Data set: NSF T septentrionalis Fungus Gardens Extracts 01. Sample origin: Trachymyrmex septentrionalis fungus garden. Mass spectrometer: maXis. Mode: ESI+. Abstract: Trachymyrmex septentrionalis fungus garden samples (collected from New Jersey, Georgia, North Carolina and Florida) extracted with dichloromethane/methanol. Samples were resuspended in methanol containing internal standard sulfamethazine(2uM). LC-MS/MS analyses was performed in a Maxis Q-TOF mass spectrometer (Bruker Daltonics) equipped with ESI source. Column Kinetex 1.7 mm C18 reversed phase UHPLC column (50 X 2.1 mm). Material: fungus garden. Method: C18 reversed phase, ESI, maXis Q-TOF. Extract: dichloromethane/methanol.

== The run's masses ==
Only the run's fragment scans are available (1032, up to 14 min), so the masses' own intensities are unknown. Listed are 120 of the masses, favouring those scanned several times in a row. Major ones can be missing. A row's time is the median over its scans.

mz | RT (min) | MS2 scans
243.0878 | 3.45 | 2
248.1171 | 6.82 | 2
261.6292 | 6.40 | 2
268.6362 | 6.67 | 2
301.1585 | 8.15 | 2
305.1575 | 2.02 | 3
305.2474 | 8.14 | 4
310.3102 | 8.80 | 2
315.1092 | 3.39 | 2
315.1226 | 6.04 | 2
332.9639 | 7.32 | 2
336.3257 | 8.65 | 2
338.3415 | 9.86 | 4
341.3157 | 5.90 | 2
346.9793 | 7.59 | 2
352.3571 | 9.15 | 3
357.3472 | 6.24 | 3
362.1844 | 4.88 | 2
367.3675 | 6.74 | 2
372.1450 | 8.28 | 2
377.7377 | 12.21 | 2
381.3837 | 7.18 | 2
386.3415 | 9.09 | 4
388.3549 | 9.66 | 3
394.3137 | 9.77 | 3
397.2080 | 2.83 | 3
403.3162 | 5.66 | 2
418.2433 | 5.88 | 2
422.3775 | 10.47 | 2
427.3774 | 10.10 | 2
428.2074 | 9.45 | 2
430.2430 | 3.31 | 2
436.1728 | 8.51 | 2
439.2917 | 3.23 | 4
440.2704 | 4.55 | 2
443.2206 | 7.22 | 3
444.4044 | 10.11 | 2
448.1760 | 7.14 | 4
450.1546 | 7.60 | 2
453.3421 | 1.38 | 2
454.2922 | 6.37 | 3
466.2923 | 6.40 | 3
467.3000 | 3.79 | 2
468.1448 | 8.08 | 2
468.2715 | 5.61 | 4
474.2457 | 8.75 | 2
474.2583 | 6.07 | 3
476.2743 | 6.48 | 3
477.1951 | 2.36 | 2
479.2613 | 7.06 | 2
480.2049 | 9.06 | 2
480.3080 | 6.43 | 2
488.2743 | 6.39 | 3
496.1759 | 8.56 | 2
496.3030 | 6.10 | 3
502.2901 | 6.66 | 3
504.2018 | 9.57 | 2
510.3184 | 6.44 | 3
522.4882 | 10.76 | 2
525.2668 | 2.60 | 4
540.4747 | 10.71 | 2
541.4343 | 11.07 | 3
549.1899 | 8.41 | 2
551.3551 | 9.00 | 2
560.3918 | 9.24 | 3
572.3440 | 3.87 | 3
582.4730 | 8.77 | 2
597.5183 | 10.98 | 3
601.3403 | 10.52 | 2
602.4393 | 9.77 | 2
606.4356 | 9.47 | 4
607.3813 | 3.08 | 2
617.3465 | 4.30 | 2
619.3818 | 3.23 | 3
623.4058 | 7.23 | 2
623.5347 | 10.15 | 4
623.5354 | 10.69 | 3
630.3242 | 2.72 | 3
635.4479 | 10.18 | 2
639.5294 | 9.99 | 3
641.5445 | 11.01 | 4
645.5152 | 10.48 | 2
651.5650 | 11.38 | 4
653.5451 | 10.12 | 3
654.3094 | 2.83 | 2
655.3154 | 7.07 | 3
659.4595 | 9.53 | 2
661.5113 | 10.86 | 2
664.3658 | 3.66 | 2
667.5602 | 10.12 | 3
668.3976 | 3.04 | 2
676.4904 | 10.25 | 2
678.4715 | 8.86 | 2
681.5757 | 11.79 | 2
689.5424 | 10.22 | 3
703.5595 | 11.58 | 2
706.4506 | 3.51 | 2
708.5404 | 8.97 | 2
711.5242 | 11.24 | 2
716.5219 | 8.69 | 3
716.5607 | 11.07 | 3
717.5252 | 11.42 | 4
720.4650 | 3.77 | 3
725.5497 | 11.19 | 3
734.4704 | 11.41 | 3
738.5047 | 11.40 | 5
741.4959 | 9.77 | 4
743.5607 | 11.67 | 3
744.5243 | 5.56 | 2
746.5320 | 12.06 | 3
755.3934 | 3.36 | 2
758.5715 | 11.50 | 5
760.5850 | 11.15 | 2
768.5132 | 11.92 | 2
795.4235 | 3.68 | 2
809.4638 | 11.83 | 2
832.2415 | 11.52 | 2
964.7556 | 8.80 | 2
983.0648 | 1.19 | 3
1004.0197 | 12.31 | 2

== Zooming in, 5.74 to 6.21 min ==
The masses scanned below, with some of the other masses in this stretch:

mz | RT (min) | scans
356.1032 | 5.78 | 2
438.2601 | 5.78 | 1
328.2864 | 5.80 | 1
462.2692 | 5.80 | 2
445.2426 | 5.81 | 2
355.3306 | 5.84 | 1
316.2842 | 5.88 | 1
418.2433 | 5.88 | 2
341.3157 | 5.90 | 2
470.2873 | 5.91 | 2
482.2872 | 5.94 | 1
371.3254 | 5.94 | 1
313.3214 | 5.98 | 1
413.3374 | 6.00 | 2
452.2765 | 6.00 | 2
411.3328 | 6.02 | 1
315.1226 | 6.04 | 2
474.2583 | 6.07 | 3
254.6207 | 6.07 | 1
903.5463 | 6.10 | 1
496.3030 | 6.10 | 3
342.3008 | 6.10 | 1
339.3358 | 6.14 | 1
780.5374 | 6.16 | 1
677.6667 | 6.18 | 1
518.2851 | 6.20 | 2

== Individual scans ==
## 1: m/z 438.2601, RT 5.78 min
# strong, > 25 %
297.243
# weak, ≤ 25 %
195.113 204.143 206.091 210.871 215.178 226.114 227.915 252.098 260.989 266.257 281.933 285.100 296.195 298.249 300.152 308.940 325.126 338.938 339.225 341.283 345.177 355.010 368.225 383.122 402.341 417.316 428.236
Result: Best ion formula, uncertain: C25H37NNaO4+. Another ion of the same compound would help confirm this.

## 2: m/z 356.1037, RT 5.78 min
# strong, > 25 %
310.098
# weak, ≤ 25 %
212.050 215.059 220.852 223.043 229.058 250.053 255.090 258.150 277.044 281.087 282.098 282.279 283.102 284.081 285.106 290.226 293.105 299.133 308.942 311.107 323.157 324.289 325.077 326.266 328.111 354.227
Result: Ion C21H14N3O3+, likely [M+H]+ of C21H13N3O3; structure open. This scan alone may not settle the call.
Structure candidates for C21H13N3O3 [M+H]+, most likely first:
  Pityriacitrin B, O=C(O)c1cc2c([nH]c3ccccc32)c(C(=O)c2c[nH]c3ccccc23)n1, p=35%
  O=C(O)c1cc2c([nH]c3ccccc32)c(=O)c(-c2c[nH]c3ccccc23)n1, p=8%
  not listed, p=57%
Peak assignments:
  284.081 C18H10N3O+ loss of C3H4O2
  310.098 C20H12N3O+ loss of CH2O2

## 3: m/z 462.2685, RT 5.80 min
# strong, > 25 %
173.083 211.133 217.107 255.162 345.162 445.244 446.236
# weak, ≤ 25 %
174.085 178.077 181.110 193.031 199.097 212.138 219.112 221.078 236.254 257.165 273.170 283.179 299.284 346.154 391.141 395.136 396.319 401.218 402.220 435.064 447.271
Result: Composition C22H40NO9+; not identified further. This scan alone may not settle the call.
Peak assignments:
  173.083 C11H11NO+•
  199.097 C10H15O4+
  211.133 C12H19O3+
  217.107 C10H17O5+
  273.170 C14H25O5+
  401.218 C20H33O8+ loss of C2H7NO
  445.244 C22H37O9+ loss of NH3
  446.236 C21H36NO9+ loss of CH4

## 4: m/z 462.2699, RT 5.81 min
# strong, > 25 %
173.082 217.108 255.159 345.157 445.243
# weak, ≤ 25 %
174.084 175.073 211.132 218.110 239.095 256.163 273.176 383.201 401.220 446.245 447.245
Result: Ion C22H40NO9+, likely [M+NH4]+ of C22H36O9; structure open.
Peak assignments:
  211.132 C12H19O3+
  217.108 C10H17O5+
  255.159 C14H23O4+
  445.243 C22H37O9+ loss of NH3

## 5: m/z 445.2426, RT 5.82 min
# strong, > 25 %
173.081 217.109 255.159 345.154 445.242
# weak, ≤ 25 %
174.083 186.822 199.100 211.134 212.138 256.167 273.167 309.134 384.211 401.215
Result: Appears at about the same time as scan 4, and the two masses fit one molecule, C22H36O9, as [M+NH4]+ there and [M+H]+ here. The ion is then C22H37O9+.
Peak assignments:
  173.081 C8H13O4+
  255.159 C14H23O4+
  345.154 C16H25O8+
  445.242 C22H37O9+ (precursor)

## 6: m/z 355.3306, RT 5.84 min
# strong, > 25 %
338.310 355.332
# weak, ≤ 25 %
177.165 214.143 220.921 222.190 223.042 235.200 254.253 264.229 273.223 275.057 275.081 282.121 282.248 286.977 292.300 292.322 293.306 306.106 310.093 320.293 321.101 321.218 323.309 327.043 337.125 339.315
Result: Best ion formula, uncertain: C21H43N2O2+. This scan alone may not settle the call. Some main peaks are unassigned, so the spectrum may be mixed.

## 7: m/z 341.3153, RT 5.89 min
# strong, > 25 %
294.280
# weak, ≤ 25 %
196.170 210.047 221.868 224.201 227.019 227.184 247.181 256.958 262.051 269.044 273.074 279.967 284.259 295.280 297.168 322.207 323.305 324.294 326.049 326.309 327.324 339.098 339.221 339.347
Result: Best ion formula, uncertain: C20H41N2O2+.
Peak assignments:
  196.170 C12H22NO+
  224.201 C14H26NO+
  284.259 C17H34NO2+ loss of C3H7N
  294.280 C19H36NO+ loss of CH5NO
  323.305 C20H39N2O+ loss of H2O

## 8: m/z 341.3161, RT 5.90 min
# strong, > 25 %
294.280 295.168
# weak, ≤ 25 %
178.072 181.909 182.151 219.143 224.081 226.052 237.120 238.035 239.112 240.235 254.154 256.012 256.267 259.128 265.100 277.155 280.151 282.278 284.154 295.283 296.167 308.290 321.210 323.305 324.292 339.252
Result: Composition C20H41N2O2+; not identified further. Some main peaks are unassigned, so the spectrum may be mixed.

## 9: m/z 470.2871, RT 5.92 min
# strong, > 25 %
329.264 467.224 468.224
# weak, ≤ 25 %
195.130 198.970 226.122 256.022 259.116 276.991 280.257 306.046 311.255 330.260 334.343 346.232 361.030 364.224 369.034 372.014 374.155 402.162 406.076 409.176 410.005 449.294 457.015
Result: Best ion formula, uncertain: C21H45NO8P+. Some main peaks are unassigned, so the spectrum may be mixed.

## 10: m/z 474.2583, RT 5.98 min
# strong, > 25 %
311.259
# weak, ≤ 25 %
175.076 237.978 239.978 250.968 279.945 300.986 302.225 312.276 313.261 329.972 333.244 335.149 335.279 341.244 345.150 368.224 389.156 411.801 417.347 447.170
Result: Tentatively the lipid LPE 16:1 (C21H42NO7P, [M+Na]+).
Peak assignments:
  175.076 C11H11O2+
  311.259 C19H35O3+
  341.244 C16H38O5P+

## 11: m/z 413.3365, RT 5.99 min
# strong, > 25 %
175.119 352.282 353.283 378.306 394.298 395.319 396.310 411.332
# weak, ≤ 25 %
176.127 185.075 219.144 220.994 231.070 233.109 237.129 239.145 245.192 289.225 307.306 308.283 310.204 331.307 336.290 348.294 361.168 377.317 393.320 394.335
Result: Composition C23H45N2O4+; not identified further. This scan alone may not settle the call. Some main peaks are unassigned, so the spectrum may be mixed.

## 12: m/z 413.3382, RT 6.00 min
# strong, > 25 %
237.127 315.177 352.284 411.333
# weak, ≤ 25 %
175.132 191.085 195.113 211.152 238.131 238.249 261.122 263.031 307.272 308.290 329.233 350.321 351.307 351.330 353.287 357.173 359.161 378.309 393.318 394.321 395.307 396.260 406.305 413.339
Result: Best ion formula, uncertain: C23H45N2O4+. This scan alone may not settle the call. Some main peaks are unassigned, so the spectrum may be mixed.

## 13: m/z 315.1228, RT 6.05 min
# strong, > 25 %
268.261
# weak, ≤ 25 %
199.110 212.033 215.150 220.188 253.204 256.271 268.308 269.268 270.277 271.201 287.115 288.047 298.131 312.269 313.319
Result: Best ion formula, uncertain: C18H19O5+. This scan alone may not settle the call. Some main peaks are unassigned, so the spectrum may be mixed.

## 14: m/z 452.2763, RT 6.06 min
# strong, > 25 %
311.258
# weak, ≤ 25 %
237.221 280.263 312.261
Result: Elutes with scan 10, and together they fit one molecule, C21H42NO7P, as [M+Na]+ there and [M+H]+ here. Lipid: LPE 16:1 (C21H42NO7P, [M+H]+).
Peak assignments:
  237.221 C16H29O+
  280.263 C18H34NO+
  311.258 C19H35O3+

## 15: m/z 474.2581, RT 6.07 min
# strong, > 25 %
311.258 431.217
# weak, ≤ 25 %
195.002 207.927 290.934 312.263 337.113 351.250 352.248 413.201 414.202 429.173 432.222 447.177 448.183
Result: Comes out with scan 14, and together they fit one molecule, C21H42NO7P, as [M+H]+ there and [M+Na]+ here. The ion is then C21H42NNaO7P+.
Peak assignments:
  195.002 C3H9NaO6P+
  311.258 C19H35O3+
  351.250 C19H36NaO4+
  352.248 C20H34NO4+
  431.217 C19H37NaO7P+ loss of C2H5N

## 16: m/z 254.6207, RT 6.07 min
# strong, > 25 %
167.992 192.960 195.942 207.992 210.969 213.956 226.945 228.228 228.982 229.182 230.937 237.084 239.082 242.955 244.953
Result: Likely inorganic or metal-containing ion.

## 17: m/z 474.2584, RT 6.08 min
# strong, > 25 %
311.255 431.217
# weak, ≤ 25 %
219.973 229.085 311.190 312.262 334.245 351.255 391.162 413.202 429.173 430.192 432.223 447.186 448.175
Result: Elutes with scan 14, and the two masses fit one molecule, C21H42NO7P, as [M+H]+ there and [M+Na]+ here. That would make the ion C21H42NNaO7P+.
Peak assignments:
  229.085 C14H13O3+
  311.255 C17H36NaO3+
  431.217 C19H37NaO7P+ loss of C2H5N

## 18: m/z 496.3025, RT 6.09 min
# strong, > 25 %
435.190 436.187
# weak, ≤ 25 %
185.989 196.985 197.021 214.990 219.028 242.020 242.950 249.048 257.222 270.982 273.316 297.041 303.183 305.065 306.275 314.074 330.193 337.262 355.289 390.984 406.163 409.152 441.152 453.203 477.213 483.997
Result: Best ion formula, uncertain: C23H47NO8P+. This scan alone may not settle the call. Some main peaks are unassigned, so the spectrum may be mixed.

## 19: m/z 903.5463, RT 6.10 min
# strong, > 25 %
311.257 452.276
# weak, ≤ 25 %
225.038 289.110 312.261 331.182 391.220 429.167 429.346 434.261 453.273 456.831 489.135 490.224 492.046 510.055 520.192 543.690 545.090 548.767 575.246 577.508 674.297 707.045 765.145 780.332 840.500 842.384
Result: Comes out with scan 10, and the two masses fit one molecule, C21H42NO7P, as [M+Na]+ there and [2M+H]+ here. So this ion is probably C42H85N2O14P2+.
Peak assignments:
  311.257 C19H35O3+
  429.346 C27H45N2O2+
  452.276 C21H43NO7P+
  520.192 C15H40NO14P2+

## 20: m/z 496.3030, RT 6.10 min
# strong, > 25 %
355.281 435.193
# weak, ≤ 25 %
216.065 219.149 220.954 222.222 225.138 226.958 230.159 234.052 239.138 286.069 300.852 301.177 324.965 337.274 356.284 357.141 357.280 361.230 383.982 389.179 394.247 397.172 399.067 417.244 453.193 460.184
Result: Composition C23H47NO8P+; not identified further.

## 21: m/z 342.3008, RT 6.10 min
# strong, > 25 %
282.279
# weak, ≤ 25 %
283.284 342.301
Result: Best ion formula, uncertain: C20H40NO3+.
Peak assignments:
  282.279 C18H36NO+ loss of C2H4O2
  342.301 C20H40NO3+ (precursor)

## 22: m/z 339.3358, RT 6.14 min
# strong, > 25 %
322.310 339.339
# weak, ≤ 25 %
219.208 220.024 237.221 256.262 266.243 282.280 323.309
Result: Losses from the precursor: NH3 to 322.310. Candidate ion formulas, none certain: C21H43N2O+ 0.86. The first would be C21H42N2O as [M+H]+. Under C21H43N2O+: peaks explained: 322.310 C21H40NO+, 282.280 C18H36NO+, 237.221 C16H29O+.

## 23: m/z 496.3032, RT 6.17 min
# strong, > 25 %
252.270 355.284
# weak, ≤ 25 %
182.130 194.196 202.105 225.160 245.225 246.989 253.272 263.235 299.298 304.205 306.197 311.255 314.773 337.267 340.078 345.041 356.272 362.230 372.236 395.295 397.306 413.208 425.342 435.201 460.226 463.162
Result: Best ion formula, uncertain: C23H47NO8P+.
Peak assignments:
  225.160 C10H26O3P+
  245.225 C18H29+
  355.284 C21H39O4+
  362.230 C21H32NO4+
  397.306 C20H46O5P+ loss of C3HNO3

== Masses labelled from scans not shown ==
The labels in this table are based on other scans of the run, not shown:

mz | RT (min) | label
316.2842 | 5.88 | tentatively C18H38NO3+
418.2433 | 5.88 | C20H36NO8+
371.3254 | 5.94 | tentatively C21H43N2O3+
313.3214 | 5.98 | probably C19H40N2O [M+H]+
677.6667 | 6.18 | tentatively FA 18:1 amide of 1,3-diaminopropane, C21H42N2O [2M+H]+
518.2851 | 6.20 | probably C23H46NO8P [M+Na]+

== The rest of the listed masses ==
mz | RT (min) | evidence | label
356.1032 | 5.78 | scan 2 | probably C21H13N3O3 [M+H]+
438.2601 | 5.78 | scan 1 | tentatively C25H37NNaO4+
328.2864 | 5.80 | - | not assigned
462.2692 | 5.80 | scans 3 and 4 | probably C22H36O9 [M+NH4]+
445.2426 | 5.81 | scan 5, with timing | probably [M+H]+ of the molecule that gives 462.2692 (C22H36O9)
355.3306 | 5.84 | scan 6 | tentatively C21H43N2O2+ (the spectrum may be mixed)
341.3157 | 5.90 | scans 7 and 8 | tentatively C20H41N2O2+
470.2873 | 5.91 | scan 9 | tentatively C21H45NO8P+ (the spectrum may be mixed)
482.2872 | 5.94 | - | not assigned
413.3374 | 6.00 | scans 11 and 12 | probably C23H45N2O4+ (the spectrum may be mixed)
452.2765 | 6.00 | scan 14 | LPE 16:1, C21H42NO7P [M+H]+
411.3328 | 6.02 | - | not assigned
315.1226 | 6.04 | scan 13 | tentatively C18H19O5+ (the spectrum may be mixed)
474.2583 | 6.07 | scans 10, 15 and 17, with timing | probably [M+Na]+ of the molecule that gives 452.2765 (LPE 16:1)
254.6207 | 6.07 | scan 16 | probably an inorganic or metal-containing ion
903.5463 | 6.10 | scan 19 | tentatively C42H85N2O14P2+
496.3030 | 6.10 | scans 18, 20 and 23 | tentatively C23H47NO8P+ (the spectrum may be mixed)
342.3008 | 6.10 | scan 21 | tentatively C20H40NO3+
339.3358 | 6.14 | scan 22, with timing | probably [M+H]+ of the molecule that gives 677.6667 (tentatively FA 18:1 amide of 1,3-diaminopropane)
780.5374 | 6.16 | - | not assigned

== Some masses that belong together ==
- At 5.80 min, 2 masses probably come from one molecule, C22H36O9: 462.2692 [M+NH4]+ and 445.2426 [M+H]+.
- At 6.00 min, 2 masses probably come from one molecule, LPE 16:1 (C21H42NO7P): 452.2765 [M+H]+ and 474.2583 [M+Na]+.
- At 6.18 min, 2 masses probably come from one molecule, tentatively FA 18:1 amide of 1,3-diaminopropane (C21H42N2O): 677.6667 [2M+H]+ and 339.3358 [M+H]+.